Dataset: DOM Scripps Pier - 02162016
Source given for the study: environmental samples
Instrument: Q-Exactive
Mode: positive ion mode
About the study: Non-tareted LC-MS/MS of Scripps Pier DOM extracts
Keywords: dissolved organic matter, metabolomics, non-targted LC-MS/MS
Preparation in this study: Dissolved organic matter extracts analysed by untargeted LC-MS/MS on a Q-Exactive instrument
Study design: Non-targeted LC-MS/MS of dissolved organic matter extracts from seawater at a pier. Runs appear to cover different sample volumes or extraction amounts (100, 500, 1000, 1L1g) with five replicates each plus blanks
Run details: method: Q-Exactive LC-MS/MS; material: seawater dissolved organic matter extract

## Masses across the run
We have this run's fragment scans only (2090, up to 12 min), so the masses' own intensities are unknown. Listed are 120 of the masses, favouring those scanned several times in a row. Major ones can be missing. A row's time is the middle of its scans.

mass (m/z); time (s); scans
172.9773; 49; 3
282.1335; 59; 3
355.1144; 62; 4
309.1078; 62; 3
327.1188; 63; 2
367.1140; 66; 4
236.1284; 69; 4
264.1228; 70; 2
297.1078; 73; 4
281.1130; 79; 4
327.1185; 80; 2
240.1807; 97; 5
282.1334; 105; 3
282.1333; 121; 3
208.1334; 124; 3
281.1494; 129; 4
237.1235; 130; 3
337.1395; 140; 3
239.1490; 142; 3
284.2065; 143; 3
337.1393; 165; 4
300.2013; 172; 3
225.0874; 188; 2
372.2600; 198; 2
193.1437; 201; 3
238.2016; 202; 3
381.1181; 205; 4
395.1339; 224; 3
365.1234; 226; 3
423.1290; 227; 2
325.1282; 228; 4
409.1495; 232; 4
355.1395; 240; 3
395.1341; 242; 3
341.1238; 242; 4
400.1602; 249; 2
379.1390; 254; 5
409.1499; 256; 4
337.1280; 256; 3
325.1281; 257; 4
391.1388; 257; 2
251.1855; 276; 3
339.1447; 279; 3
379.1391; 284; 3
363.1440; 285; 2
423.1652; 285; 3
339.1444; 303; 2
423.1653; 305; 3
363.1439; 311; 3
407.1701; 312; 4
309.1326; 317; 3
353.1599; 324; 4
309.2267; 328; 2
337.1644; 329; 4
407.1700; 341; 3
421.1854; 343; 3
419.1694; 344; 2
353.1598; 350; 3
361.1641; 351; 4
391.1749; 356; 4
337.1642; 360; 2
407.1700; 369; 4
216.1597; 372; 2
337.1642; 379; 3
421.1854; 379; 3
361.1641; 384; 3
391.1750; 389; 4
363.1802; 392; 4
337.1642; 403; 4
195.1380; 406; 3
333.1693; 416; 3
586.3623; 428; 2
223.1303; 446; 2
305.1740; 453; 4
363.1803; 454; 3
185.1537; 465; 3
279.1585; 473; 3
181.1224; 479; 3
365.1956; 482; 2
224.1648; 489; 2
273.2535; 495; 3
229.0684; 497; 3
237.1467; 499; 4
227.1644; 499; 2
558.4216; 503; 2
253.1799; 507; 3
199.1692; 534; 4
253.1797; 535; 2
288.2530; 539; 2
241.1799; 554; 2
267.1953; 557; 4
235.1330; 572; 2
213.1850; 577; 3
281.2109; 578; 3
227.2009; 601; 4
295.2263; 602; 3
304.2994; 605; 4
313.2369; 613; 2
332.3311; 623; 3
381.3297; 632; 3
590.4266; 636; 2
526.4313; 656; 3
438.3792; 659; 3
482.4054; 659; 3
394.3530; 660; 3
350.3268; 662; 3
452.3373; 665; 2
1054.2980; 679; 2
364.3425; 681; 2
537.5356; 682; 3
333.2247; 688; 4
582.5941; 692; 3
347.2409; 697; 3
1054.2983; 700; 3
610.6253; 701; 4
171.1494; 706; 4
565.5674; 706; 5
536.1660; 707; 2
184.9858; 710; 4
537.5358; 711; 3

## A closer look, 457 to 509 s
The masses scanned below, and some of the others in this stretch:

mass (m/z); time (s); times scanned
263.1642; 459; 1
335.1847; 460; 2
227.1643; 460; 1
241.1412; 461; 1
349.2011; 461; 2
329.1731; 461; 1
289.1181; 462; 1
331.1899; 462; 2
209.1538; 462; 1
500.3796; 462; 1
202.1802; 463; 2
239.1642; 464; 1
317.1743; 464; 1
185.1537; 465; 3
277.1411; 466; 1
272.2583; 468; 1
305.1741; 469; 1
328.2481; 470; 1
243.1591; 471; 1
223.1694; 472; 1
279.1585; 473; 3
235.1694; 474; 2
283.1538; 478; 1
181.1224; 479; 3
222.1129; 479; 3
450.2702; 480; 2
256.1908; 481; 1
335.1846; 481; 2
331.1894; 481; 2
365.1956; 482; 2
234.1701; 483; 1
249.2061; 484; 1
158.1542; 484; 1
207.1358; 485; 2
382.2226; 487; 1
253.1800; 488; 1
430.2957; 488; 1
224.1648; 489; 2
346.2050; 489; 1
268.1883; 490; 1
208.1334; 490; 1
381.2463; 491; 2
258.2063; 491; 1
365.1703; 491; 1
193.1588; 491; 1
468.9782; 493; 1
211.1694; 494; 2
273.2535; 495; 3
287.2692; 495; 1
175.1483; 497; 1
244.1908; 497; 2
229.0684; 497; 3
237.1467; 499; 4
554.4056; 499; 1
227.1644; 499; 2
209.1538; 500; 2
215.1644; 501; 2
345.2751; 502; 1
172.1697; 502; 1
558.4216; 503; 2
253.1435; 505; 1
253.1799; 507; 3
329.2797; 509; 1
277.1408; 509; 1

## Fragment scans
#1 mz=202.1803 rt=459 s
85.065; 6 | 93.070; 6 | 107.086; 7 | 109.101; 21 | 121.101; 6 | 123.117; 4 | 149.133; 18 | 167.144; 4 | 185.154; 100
Composition C11H24NO2+; not identified further.
Peak formulas, by exact mass:
  185.154 C11H21O2+
  167.144 C11H19O+
  149.133 C11H17+
  123.117 C9H15+
  121.101 C9H13+
  109.101 C8H13+
  107.086 C8H11+
  93.070 C7H9+
  85.065 C5H9O+

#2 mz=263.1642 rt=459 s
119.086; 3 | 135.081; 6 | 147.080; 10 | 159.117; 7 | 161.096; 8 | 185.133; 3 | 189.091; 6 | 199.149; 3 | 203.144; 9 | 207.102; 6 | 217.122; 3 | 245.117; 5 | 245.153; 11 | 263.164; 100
Composition C16H23O3+; not identified further.
Peak formulas, by exact mass:
  263.164 precursor
  245.153 C16H21O2+
  217.122 C14H17O2+
  207.102 C12H15O3+
  203.144 C14H19O+
  199.149 C15H19+
  189.091 C12H13O2+
  185.133 C14H17+
  161.096 C11H13O+
  159.117 C12H15+
  147.080 C10H11O+
  135.081 C9H11O+
  119.086 C9H11+

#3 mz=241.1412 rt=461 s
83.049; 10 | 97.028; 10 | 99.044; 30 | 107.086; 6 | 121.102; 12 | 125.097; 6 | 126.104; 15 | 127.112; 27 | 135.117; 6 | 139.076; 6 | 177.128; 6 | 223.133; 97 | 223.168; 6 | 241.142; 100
Fragments with one fitting formula: 127.112 C8H15O+.

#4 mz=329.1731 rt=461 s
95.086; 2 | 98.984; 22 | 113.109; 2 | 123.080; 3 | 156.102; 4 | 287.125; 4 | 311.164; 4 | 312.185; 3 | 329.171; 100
Losses from the precursor: H2O to 311.164. Fragments with one fitting formula: 95.086 C7H11+.

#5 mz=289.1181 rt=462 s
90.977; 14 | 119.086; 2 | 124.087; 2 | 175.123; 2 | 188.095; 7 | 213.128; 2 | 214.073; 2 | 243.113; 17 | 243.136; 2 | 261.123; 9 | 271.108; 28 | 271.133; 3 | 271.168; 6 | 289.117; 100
Likely formula C15H16N2O4 ([M+H]+, ion C15H17N2O4+).
Candidates for C15H16N2O4 [M+H]+, with the chance of each:
  Apaziquone, Cn1c(C=CCO)c(CO)c2c1C(=O)C=C(N1CC1)C2=O: 0.38
  Cc1cc2c(n1C)CCCc1c-2[nH]c(=O)c(C(=O)O)c1O: 0.03
  something else: 0.59
Peak formulas, by exact mass:
  289.117 precursor
  271.108 C15H15N2O3+
  261.123 C14H17N2O3+
  243.113 C14H15N2O2+
  188.095 C11H12N2O+•
  175.123 C11H15N2+
  119.086 C9H11+

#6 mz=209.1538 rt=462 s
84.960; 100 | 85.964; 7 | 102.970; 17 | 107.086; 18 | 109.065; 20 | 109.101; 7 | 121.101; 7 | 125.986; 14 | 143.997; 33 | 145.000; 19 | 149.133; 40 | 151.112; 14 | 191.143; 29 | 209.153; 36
Composition C13H21O2+; not identified further. A better scan would help confirm this. Much of the strong signal is not assigned to this ion.

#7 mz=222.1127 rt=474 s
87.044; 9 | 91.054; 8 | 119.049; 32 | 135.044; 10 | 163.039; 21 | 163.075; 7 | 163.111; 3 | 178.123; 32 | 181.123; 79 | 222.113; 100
Composition C12H16NO3+; not identified further.
Peak formulas, by exact mass:
  222.113 precursor
  178.123 C11H16NO+
  163.111 C11H15O+
  163.075 C10H11O2+
  163.039 C9H7O3+
  135.044 C8H7O2+
  119.049 C8H7O+
  91.054 C7H7+
  87.044 C4H7O2+

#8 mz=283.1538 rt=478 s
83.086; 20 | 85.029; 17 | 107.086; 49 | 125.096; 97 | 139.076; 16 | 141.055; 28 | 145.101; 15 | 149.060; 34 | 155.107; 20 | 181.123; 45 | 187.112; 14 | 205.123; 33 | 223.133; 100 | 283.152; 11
Likely formula C15H22O5 ([M+H]+, ion C15H23O5+).
Peak formulas, by exact mass:
  283.152 precursor
  223.133 C13H19O3+
  205.123 C13H17O2+
  187.112 C13H15O+
  181.123 C11H17O2+
  155.107 C9H15O2+
  149.060 C9H9O2+
  145.101 C11H13+
  141.055 C7H9O3+
  139.076 C8H11O2+
  125.096 C8H13O+
  107.086 C8H11+
  85.029 C4H5O2+
  83.086 C6H11+

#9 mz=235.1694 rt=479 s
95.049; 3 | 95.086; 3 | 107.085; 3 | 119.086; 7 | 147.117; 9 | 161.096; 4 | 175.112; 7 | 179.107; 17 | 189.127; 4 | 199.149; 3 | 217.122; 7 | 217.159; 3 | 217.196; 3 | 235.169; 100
Composition C15H23O2+; not identified further.
Peak formulas, by exact mass:
  235.169 precursor
  217.159 C15H21O+
  199.149 C15H19+
  189.127 C13H17O+
  179.107 C11H15O2+
  175.112 C12H15O+
  161.096 C11H13O+
  147.117 C11H15+
  119.086 C9H11+
  107.085 C8H11+
  95.086 C7H11+
  95.049 C6H7O+

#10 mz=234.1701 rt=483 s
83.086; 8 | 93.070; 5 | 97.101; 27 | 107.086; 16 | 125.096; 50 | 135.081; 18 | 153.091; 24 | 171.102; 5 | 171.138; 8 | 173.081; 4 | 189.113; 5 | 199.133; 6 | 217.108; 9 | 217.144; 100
Composition C11H24NO4+; not identified further.
Peak formulas, by exact mass:
  217.144 C11H21O4+
  199.133 C11H19O3+
  189.113 C9H17O4+
  171.138 C10H19O2+
  171.102 C9H15O3+
  153.091 C9H13O2+
  135.081 C9H11O+
  125.096 C8H13O+
  107.086 C8H11+
  97.101 C7H13+
  93.070 C7H9+
  83.086 C6H11+

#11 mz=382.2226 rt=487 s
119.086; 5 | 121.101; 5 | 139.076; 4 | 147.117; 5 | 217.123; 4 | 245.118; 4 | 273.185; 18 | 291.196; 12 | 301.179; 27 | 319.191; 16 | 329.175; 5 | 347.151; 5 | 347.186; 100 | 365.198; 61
Likely formula C20H28O6 ([M+NH4]+, ion C20H32NO6+).
Peak formulas, by exact mass:
  365.198 C20H29O6+
  347.186 C20H27O5+
  329.175 C20H25O4+
  319.191 C19H27O4+
  301.179 C19H25O3+
  291.196 C18H27O3+
  273.185 C18H25O2+
  217.123 C14H17O2+
  147.117 C11H15+
  139.076 C8H11O2+
  121.101 C9H13+
  119.086 C9H11+

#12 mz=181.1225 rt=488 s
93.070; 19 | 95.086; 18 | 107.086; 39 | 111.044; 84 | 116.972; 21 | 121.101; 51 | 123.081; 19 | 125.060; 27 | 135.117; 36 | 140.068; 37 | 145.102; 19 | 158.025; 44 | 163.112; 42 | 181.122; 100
Composition C11H17O2+; not identified further.
Peak formulas, by exact mass:
  181.122 precursor
  163.112 C11H15O+
  145.102 C11H13+
  135.117 C10H15+
  125.060 C7H9O2+
  123.081 C8H11O+
  121.101 C9H13+
  111.044 C6H7O2+
  107.086 C8H11+
  95.086 C7H11+
  93.070 C7H9+

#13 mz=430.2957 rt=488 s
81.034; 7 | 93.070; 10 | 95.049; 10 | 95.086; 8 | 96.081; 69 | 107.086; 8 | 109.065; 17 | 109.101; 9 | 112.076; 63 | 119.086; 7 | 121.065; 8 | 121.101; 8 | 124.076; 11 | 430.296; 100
Composition C26H40NO4+; not identified further.
Peak formulas, by exact mass:
  430.296 precursor
  124.076 C7H10NO+
  121.101 C9H13+
  121.065 C8H9O+
  119.086 C9H11+
  112.076 C6H10NO+
  109.101 C8H13+
  109.065 C7H9O+
  107.086 C8H11+
  96.081 C6H10N+
  95.086 C7H11+
  95.049 C6H7O+
  93.070 C7H9+
  81.034 C5H5O+

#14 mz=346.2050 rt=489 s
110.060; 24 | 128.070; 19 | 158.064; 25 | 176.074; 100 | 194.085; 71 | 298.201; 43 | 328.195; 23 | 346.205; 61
Ion formula probably C17H32NO4S+.
Peak formulas, by exact mass:
  346.205 precursor
  328.195 C17H30NO3S+
  298.201 C16H28NO4+
  194.085 C7H16NO3S+
  176.074 C7H14NO2S+
  158.064 C7H12NOS+
  128.070 C6H10NO2+
  110.060 C6H8NO+

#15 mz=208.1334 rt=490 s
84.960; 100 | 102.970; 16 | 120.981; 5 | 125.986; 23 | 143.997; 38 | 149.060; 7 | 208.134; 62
Ion formula probably C12H18NO2+. Much of the strong signal is not assigned to this ion.

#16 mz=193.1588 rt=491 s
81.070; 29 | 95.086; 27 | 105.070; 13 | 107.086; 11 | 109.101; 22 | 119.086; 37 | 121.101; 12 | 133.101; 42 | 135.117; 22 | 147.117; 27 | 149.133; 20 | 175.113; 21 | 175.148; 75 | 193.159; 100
Composition C13H21O+; not identified further. Possibly formed in the source.
Peak formulas, by exact mass:
  193.159 precursor
  175.148 C13H19+
  149.133 C11H17+
  147.117 C11H15+
  135.117 C10H15+
  133.101 C10H13+
  121.101 C9H13+
  119.086 C9H11+
  109.101 C8H13+
  107.086 C8H11+
  105.070 C8H9+
  95.086 C7H11+
  81.070 C6H9+

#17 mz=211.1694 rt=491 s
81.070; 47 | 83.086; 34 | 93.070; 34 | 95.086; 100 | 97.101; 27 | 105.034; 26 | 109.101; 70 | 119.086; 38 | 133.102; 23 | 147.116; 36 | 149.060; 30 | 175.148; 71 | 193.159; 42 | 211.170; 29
Composition C13H23O2+; not identified further.
Peak formulas, by exact mass:
  211.170 precursor
  193.159 C13H21O+
  175.148 C13H19+
  147.116 C11H15+
  133.102 C10H13+
  109.101 C8H13+
  97.101 C7H13+
  95.086 C7H11+
  93.070 C7H9+
  83.086 C6H11+
  81.070 C6H9+

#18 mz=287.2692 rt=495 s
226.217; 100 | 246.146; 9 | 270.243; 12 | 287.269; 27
Likely formula C16H34N2O2 ([M+H]+, ion C16H35N2O2+).
Candidates for C16H34N2O2 [M+H]+, with the chance of each:
  N-[2-(2-hydroxyethylamino)ethyl]dodecanamide, CCCCCCCCCCCC(=O)NCCNCCO: 0.46
  something else: 0.54
Peak formulas, by exact mass:
  287.269 precursor
  270.243 C16H32NO2+
  226.217 C14H28NO+

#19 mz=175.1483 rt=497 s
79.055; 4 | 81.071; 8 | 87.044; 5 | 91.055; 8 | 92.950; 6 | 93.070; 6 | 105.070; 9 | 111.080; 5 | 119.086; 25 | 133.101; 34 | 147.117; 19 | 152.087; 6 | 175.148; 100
Composition C13H19+; not identified further.
Peak formulas, by exact mass:
  175.148 precursor
  147.117 C11H15+
  133.101 C10H13+
  119.086 C9H11+
  105.070 C8H9+
  93.070 C7H9+
  91.055 C7H7+
  81.071 C6H9+
  79.055 C6H7+

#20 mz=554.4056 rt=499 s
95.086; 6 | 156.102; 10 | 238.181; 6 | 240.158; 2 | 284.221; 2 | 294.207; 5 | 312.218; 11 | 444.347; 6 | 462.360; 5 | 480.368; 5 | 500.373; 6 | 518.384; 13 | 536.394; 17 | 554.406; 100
Composition C31H56NO7+; not identified further.
Peak formulas, by exact mass:
  554.406 precursor
  536.394 C31H54NO6+
  518.384 C31H52NO5+
  500.373 C31H50NO4+
  480.368 C28H50NO5+
  462.360 C28H48NO4+
  444.347 C28H46NO3+
  312.218 C17H30NO4+
  294.207 C17H28NO3+
  284.221 C16H30NO3+
  238.181 C14H24NO2+
  156.102 C8H14NO2+
  95.086 C7H11+

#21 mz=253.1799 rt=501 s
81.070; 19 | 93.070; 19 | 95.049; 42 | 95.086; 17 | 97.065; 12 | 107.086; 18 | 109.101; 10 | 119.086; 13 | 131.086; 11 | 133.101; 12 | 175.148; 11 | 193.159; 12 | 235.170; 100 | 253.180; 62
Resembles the [M+H]+ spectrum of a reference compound (CC1=C(CCC(C)CC(=O)O)C2(C)CCCC(C)(C)C2C(=O)C1, m/z 321.2424); the precursor differs by -C5H8. So [M+H]+ of C15H24O3. The formula is firmer than the structure.
Peak formulas, by exact mass:
  253.180 precursor
  235.170 C15H23O2+
  175.148 C13H19+
  133.101 C10H13+
  131.086 C10H11+
  119.086 C9H11+
  109.101 C8H13+
  107.086 C8H11+
  97.065 C6H9O+
  95.086 C7H11+
  95.049 C6H7O+
  93.070 C7H9+
  81.070 C6H9+

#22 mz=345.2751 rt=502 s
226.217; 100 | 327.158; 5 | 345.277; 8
Likely formula C18H36N2O4 ([M+H]+, ion C18H37N2O4+). Likely class: Carboxylic acids and derivatives.
Candidates for C18H36N2O4 [M+H]+, with the chance of each:
  CCCCCCCCCCCC(=O)NCCN(CCO)CC(=O)O: 0.41
  something else: 0.59
Peak formulas, by exact mass:
  345.277 precursor
  226.217 C14H28NO+

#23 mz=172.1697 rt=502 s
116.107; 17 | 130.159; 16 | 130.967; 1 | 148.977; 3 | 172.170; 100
Likely formula C10H21NO ([M+H]+, ion C10H22NO+).
Candidates for C10H21NO [M+H]+, with the chance of each:
  N,N-Dibutylacetamide, CCCCN(CCCC)C(C)=O: 0.17
  something else: 0.83
Peak formulas, by exact mass:
  172.170 precursor
  130.159 C8H20N+
  116.107 C6H14NO+

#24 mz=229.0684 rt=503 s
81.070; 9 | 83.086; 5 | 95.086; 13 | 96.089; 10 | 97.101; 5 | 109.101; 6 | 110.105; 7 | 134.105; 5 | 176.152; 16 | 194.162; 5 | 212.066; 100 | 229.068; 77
Ion formula probably C14H13OS+.
Peak formulas, by exact mass:
  229.068 precursor
  212.066 C14H12S+•
  81.070 C6H9+

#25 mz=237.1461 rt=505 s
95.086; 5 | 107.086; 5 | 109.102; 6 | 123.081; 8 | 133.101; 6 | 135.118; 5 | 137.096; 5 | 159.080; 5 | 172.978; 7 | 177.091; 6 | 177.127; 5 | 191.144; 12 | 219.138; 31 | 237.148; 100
Composition C12H22NaO3+; not identified further. This ion alone may not settle the call.

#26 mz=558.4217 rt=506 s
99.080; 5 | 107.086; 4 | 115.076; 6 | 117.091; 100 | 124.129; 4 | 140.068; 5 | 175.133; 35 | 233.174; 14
[M+NH4]+ of C27H56O10; best candidate, uncertain: PPG (9), CC(O)COC(C)COC(C)COC(C)COC(C)COC(C)COC(C)COC(C)COC(C)CO.
Candidates for C27H56O10 [M+NH4]+, with the chance of each:
  PPG (9), CC(O)COC(C)COC(C)COC(C)COC(C)COC(C)COC(C)COC(C)COC(C)CO: 0.66
  something else: 0.34
Peak formulas, by exact mass:
  233.174 C12H25O4+
  175.133 C9H19O3+
  117.091 C6H13O2+
  115.076 C6H11O2+
  107.086 C8H11+
  99.080 C6H11O+

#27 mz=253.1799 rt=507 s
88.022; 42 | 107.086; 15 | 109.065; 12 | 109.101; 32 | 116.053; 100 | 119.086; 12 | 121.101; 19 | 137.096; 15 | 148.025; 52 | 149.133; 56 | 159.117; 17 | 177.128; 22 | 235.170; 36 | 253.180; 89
Composition C15H25O3+; not identified further.
Peak formulas, by exact mass:
  253.180 precursor
  235.170 C15H23O2+
  177.128 C12H17O+
  159.117 C12H15+
  149.133 C11H17+
  137.096 C9H13O+
  121.101 C9H13+
  119.086 C9H11+
  109.101 C8H13+
  109.065 C7H9O+
  107.086 C8H11+

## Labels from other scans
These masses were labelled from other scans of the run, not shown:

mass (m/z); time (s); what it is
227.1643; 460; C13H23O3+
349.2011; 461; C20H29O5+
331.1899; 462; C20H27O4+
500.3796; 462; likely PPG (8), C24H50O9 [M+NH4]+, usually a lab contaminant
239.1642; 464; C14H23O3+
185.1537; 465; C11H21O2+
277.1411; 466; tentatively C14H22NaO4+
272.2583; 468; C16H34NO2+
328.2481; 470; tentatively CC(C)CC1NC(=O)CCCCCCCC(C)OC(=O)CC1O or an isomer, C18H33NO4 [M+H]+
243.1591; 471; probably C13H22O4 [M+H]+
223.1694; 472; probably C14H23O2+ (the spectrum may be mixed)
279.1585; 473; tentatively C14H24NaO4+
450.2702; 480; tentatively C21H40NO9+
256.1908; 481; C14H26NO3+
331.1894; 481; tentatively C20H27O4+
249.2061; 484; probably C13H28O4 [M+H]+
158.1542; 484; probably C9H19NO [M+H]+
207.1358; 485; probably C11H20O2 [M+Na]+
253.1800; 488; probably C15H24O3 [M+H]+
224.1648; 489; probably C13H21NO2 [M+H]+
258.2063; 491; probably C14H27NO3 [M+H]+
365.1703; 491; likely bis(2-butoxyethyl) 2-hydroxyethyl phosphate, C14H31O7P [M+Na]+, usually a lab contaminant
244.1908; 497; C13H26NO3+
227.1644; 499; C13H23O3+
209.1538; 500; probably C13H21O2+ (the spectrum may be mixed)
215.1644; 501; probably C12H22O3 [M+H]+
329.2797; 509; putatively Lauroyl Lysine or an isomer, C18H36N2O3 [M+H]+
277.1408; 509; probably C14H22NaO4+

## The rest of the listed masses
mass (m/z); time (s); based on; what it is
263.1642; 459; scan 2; C16H23O3+
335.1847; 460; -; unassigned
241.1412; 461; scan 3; unassigned
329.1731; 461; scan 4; unassigned
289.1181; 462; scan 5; probably C15H16N2O4 [M+H]+
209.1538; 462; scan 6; probably C13H21O2+ (the spectrum may be mixed)
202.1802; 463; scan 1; C11H24NO2+
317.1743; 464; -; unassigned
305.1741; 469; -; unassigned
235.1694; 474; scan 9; C15H23O2+
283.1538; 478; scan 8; probably C15H22O5 [M+H]+
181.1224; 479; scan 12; C11H17O2+
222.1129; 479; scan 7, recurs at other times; C12H16NO3+ (perhaps background, or a peak's tail)
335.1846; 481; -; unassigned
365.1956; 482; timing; probably [M+H]+ of the molecule that gives 382.2226 (C20H28O6)
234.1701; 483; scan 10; C11H24NO4+
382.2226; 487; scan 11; probably C20H28O6 [M+NH4]+
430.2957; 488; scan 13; C26H40NO4+
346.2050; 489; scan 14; tentatively C17H32NO4S+
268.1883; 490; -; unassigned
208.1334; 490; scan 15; tentatively C12H18NO2+ (the spectrum may be mixed)
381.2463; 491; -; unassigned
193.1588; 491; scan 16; C13H21O+
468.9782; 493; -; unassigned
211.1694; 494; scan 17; C13H23O2+
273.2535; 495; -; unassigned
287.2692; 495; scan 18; probably C16H34N2O2 [M+H]+
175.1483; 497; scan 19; C13H19+
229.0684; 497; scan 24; tentatively C14H13OS+
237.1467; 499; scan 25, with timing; probably [M+Na]+ of the molecule that gives 215.1644 (C12H22O3)
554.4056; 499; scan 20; C31H56NO7+
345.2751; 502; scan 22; probably C18H36N2O4 [M+H]+
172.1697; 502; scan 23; probably C10H21NO [M+H]+
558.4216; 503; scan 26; tentatively PPG (9), C27H56O10 [M+NH4]+, usually a lab contaminant
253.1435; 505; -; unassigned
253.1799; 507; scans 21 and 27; probably C15H24O3 [M+H]+

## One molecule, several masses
- At 487 s, 2 masses probably come from one molecule, C20H28O6: 382.2226 [M+NH4]+ and 365.1956 [M+H]+.
- At 501 s, 2 masses probably come from one molecule, C12H22O3: 215.1644 [M+H]+ and 237.1467 [M+Na]+.